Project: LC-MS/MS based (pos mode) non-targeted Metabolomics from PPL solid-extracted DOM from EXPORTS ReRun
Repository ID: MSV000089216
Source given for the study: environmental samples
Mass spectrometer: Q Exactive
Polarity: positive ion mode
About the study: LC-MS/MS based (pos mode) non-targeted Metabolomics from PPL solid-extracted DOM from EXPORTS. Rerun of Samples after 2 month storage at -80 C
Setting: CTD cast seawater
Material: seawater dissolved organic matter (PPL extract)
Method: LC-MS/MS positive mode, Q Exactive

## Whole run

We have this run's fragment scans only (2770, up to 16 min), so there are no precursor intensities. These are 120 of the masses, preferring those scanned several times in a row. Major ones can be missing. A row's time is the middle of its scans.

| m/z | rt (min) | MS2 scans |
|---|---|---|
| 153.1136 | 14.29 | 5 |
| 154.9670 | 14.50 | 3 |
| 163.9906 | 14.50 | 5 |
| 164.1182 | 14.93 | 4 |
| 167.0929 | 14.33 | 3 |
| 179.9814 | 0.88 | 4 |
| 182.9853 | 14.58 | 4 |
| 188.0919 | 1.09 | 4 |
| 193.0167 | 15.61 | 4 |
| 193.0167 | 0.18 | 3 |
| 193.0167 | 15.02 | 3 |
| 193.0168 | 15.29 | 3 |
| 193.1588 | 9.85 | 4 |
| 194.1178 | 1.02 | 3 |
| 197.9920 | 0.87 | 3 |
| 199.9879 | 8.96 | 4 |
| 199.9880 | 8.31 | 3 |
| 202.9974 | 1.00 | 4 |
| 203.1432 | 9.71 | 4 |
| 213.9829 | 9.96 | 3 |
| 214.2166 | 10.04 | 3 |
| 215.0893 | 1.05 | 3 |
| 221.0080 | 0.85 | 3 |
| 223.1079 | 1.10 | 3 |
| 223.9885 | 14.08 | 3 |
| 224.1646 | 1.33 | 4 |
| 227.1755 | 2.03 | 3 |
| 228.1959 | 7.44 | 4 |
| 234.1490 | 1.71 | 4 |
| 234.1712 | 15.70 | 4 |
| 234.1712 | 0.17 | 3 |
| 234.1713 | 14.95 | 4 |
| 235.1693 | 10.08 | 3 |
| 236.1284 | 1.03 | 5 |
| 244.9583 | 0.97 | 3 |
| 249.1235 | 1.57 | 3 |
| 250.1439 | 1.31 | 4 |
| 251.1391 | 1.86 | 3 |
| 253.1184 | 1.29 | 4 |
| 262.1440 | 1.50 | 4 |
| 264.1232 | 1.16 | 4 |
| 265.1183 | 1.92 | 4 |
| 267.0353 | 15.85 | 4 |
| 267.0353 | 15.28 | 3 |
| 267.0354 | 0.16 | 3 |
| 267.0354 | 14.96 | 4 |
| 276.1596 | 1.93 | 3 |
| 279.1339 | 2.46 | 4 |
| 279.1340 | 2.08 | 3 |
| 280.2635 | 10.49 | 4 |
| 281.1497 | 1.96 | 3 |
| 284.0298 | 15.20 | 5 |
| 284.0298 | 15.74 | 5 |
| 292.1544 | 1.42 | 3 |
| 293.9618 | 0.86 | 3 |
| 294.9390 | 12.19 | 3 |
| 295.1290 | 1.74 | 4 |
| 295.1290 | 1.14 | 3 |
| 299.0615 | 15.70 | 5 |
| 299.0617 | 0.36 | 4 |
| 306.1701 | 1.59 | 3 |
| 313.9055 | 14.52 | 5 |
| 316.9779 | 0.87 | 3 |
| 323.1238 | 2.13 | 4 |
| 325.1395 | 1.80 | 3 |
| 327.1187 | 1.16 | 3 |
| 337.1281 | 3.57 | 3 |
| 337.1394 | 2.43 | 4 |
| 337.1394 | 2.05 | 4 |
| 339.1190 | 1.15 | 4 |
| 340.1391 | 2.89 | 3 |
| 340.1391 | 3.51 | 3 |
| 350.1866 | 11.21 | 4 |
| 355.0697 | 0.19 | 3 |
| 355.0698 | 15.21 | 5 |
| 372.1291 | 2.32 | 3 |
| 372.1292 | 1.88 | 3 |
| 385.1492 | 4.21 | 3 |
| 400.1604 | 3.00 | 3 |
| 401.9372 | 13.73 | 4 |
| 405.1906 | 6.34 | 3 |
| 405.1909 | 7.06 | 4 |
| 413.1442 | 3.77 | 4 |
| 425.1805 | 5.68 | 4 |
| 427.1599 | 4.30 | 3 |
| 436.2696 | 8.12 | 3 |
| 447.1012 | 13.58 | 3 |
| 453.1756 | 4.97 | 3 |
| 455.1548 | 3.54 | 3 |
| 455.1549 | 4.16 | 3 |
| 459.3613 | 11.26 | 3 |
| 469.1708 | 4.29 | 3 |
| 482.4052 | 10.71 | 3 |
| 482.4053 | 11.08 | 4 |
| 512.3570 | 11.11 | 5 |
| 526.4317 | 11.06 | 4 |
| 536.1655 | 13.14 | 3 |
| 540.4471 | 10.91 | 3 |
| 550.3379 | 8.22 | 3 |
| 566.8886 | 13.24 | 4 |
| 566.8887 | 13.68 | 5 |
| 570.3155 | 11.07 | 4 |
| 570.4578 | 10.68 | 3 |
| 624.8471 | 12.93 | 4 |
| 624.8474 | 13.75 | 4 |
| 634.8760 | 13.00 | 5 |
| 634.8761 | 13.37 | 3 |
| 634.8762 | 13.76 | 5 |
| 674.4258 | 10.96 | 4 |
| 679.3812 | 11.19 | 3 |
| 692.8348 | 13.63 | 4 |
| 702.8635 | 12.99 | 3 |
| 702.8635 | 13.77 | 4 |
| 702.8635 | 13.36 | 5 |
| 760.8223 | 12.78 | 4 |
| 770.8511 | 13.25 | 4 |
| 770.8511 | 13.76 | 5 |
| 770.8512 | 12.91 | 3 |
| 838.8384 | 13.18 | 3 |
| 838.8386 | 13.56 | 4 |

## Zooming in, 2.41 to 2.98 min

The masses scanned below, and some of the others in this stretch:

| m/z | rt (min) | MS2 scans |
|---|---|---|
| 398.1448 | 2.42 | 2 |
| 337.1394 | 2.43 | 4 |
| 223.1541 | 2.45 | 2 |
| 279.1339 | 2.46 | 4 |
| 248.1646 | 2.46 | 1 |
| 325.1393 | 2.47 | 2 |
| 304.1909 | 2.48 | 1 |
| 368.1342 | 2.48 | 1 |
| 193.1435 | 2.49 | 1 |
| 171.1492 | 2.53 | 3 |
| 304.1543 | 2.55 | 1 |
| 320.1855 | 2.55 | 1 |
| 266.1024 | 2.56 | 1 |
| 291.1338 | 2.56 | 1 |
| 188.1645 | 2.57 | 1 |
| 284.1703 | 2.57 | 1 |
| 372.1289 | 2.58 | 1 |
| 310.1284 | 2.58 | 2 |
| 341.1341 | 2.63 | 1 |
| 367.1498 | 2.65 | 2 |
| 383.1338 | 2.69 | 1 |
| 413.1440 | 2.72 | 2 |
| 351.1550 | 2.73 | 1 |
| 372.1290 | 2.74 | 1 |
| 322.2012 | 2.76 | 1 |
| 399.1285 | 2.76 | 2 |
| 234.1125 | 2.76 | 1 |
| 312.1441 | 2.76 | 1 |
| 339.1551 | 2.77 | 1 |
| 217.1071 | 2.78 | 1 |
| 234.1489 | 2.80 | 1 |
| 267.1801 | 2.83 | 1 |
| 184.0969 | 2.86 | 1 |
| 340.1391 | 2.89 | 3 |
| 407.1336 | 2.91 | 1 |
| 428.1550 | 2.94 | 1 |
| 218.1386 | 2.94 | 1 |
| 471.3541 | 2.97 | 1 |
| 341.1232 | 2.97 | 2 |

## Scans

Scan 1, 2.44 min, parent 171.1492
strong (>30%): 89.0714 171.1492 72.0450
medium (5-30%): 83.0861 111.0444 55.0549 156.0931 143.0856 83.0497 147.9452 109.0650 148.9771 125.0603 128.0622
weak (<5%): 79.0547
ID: Tentatively 3-Cyclohexyl-1,1-dimethylurea, CN(C)C(=O)NC1CCCCC1 (C9H18N2O, [M+H]+).
Possible structures for C9H18N2O [M+H]+ (probability):
- 3-Cyclohexyl-1,1-dimethylurea, CN(C)C(=O)NC1CCCCC1 (54%)
- other (46%)
Peak assignments:
- m/z 171.1492 precursor
- m/z 89.0714 C3H9N2O+
- m/z 83.0861 C6H11+
- m/z 83.0497 C5H7O+
- m/z 79.0547 C6H7+
- m/z 72.0450 C3H6NO+
- m/z 55.0549 C4H7+

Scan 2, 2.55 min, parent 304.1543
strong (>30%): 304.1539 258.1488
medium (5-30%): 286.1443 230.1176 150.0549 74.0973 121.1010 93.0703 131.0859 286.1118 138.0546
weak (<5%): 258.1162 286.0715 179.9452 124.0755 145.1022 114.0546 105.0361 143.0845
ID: C17H22NO4+; most likely C17H21NO4 as [M+H]+. No structure assigned.
Peak assignments:
- m/z 304.1539 precursor
- m/z 286.1443 C17H20NO3+
- m/z 258.1488 C16H20NO2+
- m/z 230.1176 C14H16NO2+
- m/z 150.0549 C8H8NO2+
- m/z 145.1022 C11H13+
- m/z 138.0546 C7H8NO2+
- m/z 131.0859 C10H11+
- m/z 124.0755 C7H10NO+
- m/z 121.1010 C9H13+
- m/z 114.0546 C5H8NO2+
- m/z 93.0703 C7H9+
- m/z 74.0973 C4H12N+

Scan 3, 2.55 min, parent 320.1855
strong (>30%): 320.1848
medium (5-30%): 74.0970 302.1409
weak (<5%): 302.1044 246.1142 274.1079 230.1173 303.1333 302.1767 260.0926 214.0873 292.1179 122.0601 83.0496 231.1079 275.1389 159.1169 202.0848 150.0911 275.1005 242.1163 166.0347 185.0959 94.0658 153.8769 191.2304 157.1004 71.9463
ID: C18H26NO4+; most likely C18H25NO4 as [M+H]+. No structure assigned.

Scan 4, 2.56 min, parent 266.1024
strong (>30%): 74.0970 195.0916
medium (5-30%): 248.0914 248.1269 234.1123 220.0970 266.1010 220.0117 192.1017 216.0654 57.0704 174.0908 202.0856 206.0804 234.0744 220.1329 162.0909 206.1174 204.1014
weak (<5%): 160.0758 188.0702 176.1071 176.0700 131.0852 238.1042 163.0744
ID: Ion formula probably C13H16NO5+.

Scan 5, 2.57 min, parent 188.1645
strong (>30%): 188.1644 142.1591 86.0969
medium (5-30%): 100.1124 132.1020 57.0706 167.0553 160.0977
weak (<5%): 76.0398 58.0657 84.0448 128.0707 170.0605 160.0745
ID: C10H22NO2+; most likely C10H21NO2 as [M+H]+. No structure assigned. Likely class: Carboxylic acids and derivatives.
Possible structures for C10H21NO2 [M+H]+ (probability):
- 2-(dibutylamino)acetic acid, CCCCN(CCCC)CC(=O)O (41%)
- other (59%)
Peak assignments:
- m/z 188.1644 precursor
- m/z 142.1591 C9H20N+
- m/z 132.1020 C6H14NO2+
- m/z 100.1124 C6H14N+
- m/z 86.0969 C5H12N+
- m/z 84.0448 C4H6NO+
- m/z 76.0398 C2H6NO2+
- m/z 58.0657 C3H8N+
- m/z 57.0706 C4H9+

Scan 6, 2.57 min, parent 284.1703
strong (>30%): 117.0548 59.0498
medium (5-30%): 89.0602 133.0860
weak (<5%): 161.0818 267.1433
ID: C11H26NO7+; most likely C11H22O7 as [M+NH4]+. No structure assigned. Likely class: Carboxylic acids and derivatives.
Possible structures for C11H22O7 [M+NH4]+ (probability):
- COC(=O)COCCOCCOCCOCCO (19%)
- other (81%)
Peak assignments:
- m/z 133.0860 C6H13O3+
- m/z 117.0548 C5H9O3+
- m/z 89.0602 C4H9O2+
- m/z 59.0498 C3H7O+

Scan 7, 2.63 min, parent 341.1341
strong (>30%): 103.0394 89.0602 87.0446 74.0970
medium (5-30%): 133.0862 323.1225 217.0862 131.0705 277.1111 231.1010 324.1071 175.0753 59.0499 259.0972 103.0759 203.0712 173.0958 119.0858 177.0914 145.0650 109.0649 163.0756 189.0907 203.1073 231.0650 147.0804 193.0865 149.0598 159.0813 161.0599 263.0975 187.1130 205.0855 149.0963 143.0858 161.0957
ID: C15H21N2O7+; most likely C15H17NO7 as [M+NH4]+. No structure assigned.
Peak assignments:
- m/z 231.0650 C13H11O4+
- m/z 217.0862 C13H13O3+
- m/z 203.1073 C13H15O2+
- m/z 203.0712 C12H11O3+
- m/z 193.0865 C11H13O3+
- m/z 189.0907 C12H13O2+
- m/z 187.1130 C13H15O+
- m/z 177.0914 C11H13O2+
- m/z 175.0753 C11H11O2+
- m/z 173.0958 C12H13O+
- m/z 163.0756 C10H11O2+
- m/z 161.0957 C11H13O+
- m/z 161.0599 C10H9O2+
- m/z 159.0813 C11H11O+
- m/z 149.0963 C10H13O+
- m/z 149.0598 C9H9O2+
- m/z 147.0804 C10H11O+
- m/z 145.0650 C10H9O+
- m/z 143.0858 C11H11+
- m/z 133.0862 C6H13O3+
- m/z 131.0705 C6H11O3+
- m/z 119.0858 C9H11+
- m/z 109.0649 C7H9O+
- m/z 103.0759 C5H11O2+
- m/z 103.0394 C4H7O3+
- m/z 89.0602 C4H9O2+
- m/z 87.0446 C4H7O2+
- m/z 74.0970 C4H12N+
- m/z 59.0499 C3H7O+

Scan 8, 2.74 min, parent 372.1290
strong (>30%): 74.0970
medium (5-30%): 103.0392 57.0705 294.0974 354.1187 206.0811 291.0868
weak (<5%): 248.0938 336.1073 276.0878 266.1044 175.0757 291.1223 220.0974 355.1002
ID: Ion formula C16H22NO9+; adduct and structure open.
Peak assignments:
- m/z 354.1187 C16H20NO8+
- m/z 294.0974 C14H16NO6+
- m/z 291.0868 C15H15O6+
- m/z 276.0878 C14H14NO5+
- m/z 220.0974 C12H14NO3+
- m/z 206.0811 C11H12NO3+
- m/z 175.0757 C11H11O2+
- m/z 103.0392 C4H7O3+
- m/z 57.0705 C4H9+

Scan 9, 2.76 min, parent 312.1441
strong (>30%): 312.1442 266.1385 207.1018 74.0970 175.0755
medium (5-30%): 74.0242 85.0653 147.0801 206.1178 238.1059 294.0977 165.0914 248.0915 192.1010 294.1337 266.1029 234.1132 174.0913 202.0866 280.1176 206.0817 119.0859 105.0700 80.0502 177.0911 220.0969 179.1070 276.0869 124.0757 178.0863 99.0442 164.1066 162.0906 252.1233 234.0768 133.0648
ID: C15H22NO6+; most likely C15H21NO6 as [M+H]+. No structure assigned.
Possible structures for C15H21NO6 [M+H]+ (probability):
- Domoic acid, CC(=CC=CC(C)C(=O)O)C1CNC(C(=O)O)C1CC(=O)O (41%)
- other (59%)
Peak assignments:
- m/z 312.1442 precursor
- m/z 294.1337 C15H20NO5+
- m/z 266.1029 C13H16NO5+
- m/z 252.1233 C13H18NO4+
- m/z 234.1132 C13H16NO3+
- m/z 234.0768 C12H12NO4+
- m/z 220.0969 C12H14NO3+
- m/z 207.1018 C12H15O3+
- m/z 206.1178 C12H16NO2+
- m/z 206.0817 C11H12NO3+
- m/z 202.0866 C12H12NO2+
- m/z 179.1070 C11H15O2+
- m/z 178.0863 C10H12NO2+
- m/z 177.0911 C11H13O2+
- m/z 175.0755 C11H11O2+
- m/z 174.0913 C11H12NO+
- m/z 165.0914 C10H13O2+
- m/z 164.1066 C10H14NO+
- m/z 147.0801 C10H11O+
- m/z 133.0648 C9H9O+
- m/z 124.0757 C7H10NO+
- m/z 119.0859 C9H11+
- m/z 105.0700 C8H9+
- m/z 99.0442 C5H7O2+
- m/z 85.0653 C5H9O+
- m/z 80.0502 C5H6N+
- m/z 74.0970 C4H12N+
- m/z 74.0242 C2H4NO2+

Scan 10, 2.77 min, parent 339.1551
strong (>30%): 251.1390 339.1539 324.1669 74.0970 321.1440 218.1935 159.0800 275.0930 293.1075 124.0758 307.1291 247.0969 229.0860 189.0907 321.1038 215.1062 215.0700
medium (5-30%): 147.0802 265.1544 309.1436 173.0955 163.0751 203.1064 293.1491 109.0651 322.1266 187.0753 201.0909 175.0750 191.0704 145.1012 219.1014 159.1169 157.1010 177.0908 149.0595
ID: Ion formula probably C16H23N2O6+. This ion alone may not settle the call.
Peak assignments:
- m/z 339.1539 precursor
- m/z 307.1291 C15H19N2O5+
- m/z 275.0930 C15H15O5+
- m/z 251.1390 C13H19N2O3+
- m/z 247.0969 C14H15O4+
- m/z 229.0860 C14H13O3+
- m/z 219.1014 C13H15O3+
- m/z 215.0700 C13H11O3+
- m/z 203.1064 C13H15O2+
- m/z 201.0909 C13H13O2+
- m/z 191.0704 C11H11O3+
- m/z 189.0907 C12H13O2+
- m/z 187.0753 C12H11O2+
- m/z 177.0908 C11H13O2+
- m/z 175.0750 C11H11O2+
- m/z 163.0751 C10H11O2+
- m/z 159.1169 C12H15+
- m/z 159.0800 C11H11O+
- m/z 157.1010 C12H13+
- m/z 149.0595 C9H9O2+
- m/z 147.0802 C10H11O+
- m/z 145.1012 C11H13+
- m/z 124.0758 C7H10NO+
- m/z 109.0651 C7H9O+
- m/z 74.0970 C4H12N+

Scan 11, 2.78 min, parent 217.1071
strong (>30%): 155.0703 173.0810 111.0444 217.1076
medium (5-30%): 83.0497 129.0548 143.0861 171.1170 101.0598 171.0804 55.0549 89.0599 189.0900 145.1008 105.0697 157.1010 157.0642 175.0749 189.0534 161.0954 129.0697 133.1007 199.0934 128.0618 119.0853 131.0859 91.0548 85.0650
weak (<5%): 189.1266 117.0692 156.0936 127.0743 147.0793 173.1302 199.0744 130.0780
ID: C10H17O5+; most likely C10H16O5 as [M+H]+. No structure assigned.
Peak assignments:
- m/z 217.1076 precursor
- m/z 173.0810 C8H13O4+
- m/z 155.0703 C8H11O3+
- m/z 129.0548 C6H9O3+
- m/z 119.0853 C9H11+
- m/z 111.0444 C6H7O2+
- m/z 105.0697 C8H9+
- m/z 101.0598 C5H9O2+
- m/z 91.0548 C7H7+
- m/z 89.0599 C4H9O2+
- m/z 85.0650 C5H9O+
- m/z 83.0497 C5H7O+
- m/z 55.0549 C4H7+

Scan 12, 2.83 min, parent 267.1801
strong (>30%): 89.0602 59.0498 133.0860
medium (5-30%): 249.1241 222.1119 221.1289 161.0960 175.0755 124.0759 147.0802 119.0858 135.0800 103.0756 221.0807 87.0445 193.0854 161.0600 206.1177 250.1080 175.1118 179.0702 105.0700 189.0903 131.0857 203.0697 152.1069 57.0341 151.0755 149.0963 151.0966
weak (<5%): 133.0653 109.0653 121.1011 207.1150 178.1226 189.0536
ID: C12H27O6+; most likely C12H26O6 as [M+H]+. No structure assigned.
Peak assignments:
- m/z 151.0966 C6H15O4+
- m/z 151.0755 C9H11O2+
- m/z 149.0963 C10H13O+
- m/z 135.0800 C9H11O+
- m/z 133.0860 C6H13O3+
- m/z 133.0653 C9H9O+
- m/z 131.0857 C10H11+
- m/z 121.1011 C9H13+
- m/z 119.0858 C9H11+
- m/z 109.0653 C7H9O+
- m/z 105.0700 C8H9+
- m/z 103.0756 C5H11O2+
- m/z 89.0602 C4H9O2+
- m/z 87.0445 C4H7O2+
- m/z 59.0498 C3H7O+
- m/z 57.0341 C3H5O+

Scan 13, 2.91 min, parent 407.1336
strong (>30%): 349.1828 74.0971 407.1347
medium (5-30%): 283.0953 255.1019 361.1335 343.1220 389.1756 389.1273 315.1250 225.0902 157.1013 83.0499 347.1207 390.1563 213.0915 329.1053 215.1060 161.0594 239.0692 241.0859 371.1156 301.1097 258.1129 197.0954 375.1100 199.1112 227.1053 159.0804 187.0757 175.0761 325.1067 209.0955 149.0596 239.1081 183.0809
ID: Ion formula probably C20H23O9+.

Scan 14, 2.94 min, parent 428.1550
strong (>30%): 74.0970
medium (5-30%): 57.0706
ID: Ion formula C19H26NO10+; adduct and structure open. This ion alone may not settle the call.
Peak assignments:
- m/z 57.0706 C4H9+

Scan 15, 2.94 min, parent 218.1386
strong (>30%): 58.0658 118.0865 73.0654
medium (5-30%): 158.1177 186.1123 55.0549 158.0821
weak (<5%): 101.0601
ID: Ion formula C10H20NO4+; adduct and structure open. Likely class: Carboxylic acids and derivatives.
Peak assignments:
- m/z 186.1123 C9H16NO3+
- m/z 158.1177 C8H16NO2+
- m/z 158.0821 C7H12NO3+
- m/z 118.0865 C5H12NO2+
- m/z 101.0601 C5H9O2+
- m/z 73.0654 C4H9O+
- m/z 58.0658 C3H8N+
- m/z 55.0549 C4H7+

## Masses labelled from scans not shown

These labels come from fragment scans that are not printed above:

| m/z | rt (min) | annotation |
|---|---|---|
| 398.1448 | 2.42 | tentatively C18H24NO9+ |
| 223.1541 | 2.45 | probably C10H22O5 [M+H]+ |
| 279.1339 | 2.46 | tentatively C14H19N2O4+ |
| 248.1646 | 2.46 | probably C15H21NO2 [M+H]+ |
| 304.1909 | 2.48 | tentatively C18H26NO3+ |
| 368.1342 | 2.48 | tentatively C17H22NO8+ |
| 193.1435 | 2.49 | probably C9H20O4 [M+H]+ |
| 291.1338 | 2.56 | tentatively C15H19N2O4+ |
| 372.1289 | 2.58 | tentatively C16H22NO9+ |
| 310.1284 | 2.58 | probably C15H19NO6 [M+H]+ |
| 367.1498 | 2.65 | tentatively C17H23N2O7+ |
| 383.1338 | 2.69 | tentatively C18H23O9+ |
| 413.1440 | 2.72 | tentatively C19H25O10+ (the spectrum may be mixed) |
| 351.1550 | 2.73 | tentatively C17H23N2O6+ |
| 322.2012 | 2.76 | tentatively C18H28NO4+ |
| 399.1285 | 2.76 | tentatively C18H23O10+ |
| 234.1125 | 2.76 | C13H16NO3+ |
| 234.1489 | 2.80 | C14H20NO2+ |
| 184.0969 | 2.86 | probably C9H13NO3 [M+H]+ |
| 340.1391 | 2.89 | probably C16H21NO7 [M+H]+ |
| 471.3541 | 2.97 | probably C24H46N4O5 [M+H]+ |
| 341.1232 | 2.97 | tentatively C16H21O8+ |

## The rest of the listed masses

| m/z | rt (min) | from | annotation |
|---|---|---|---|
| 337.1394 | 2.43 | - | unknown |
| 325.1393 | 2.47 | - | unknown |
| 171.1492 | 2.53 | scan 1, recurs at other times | tentatively 3-Cyclohexyl-1,1-dimethylurea, C9H18N2O [M+H]+ (perhaps background, or a peak's tail) |
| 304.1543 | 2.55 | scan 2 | probably C17H21NO4 [M+H]+ |
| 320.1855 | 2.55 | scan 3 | probably C18H25NO4 [M+H]+ |
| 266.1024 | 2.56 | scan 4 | tentatively C13H16NO5+ |
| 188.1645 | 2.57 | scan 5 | probably C10H21NO2 [M+H]+ |
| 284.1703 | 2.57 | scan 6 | probably C11H22O7 [M+NH4]+, in a PEG-type series, so probably a contaminant |
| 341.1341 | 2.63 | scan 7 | probably C15H17NO7 [M+NH4]+ |
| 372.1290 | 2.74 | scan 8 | C16H22NO9+ |
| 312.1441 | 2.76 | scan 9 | probably C15H21NO6 [M+H]+ |
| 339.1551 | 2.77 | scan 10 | tentatively C16H23N2O6+ |
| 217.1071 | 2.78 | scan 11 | probably C10H16O5 [M+H]+ |
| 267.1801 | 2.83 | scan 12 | probably C12H26O6 [M+H]+ |
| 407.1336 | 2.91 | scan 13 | tentatively C20H23O9+ |
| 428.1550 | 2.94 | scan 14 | probably C19H26NO10+ |
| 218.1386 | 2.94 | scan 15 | C10H20NO4+ |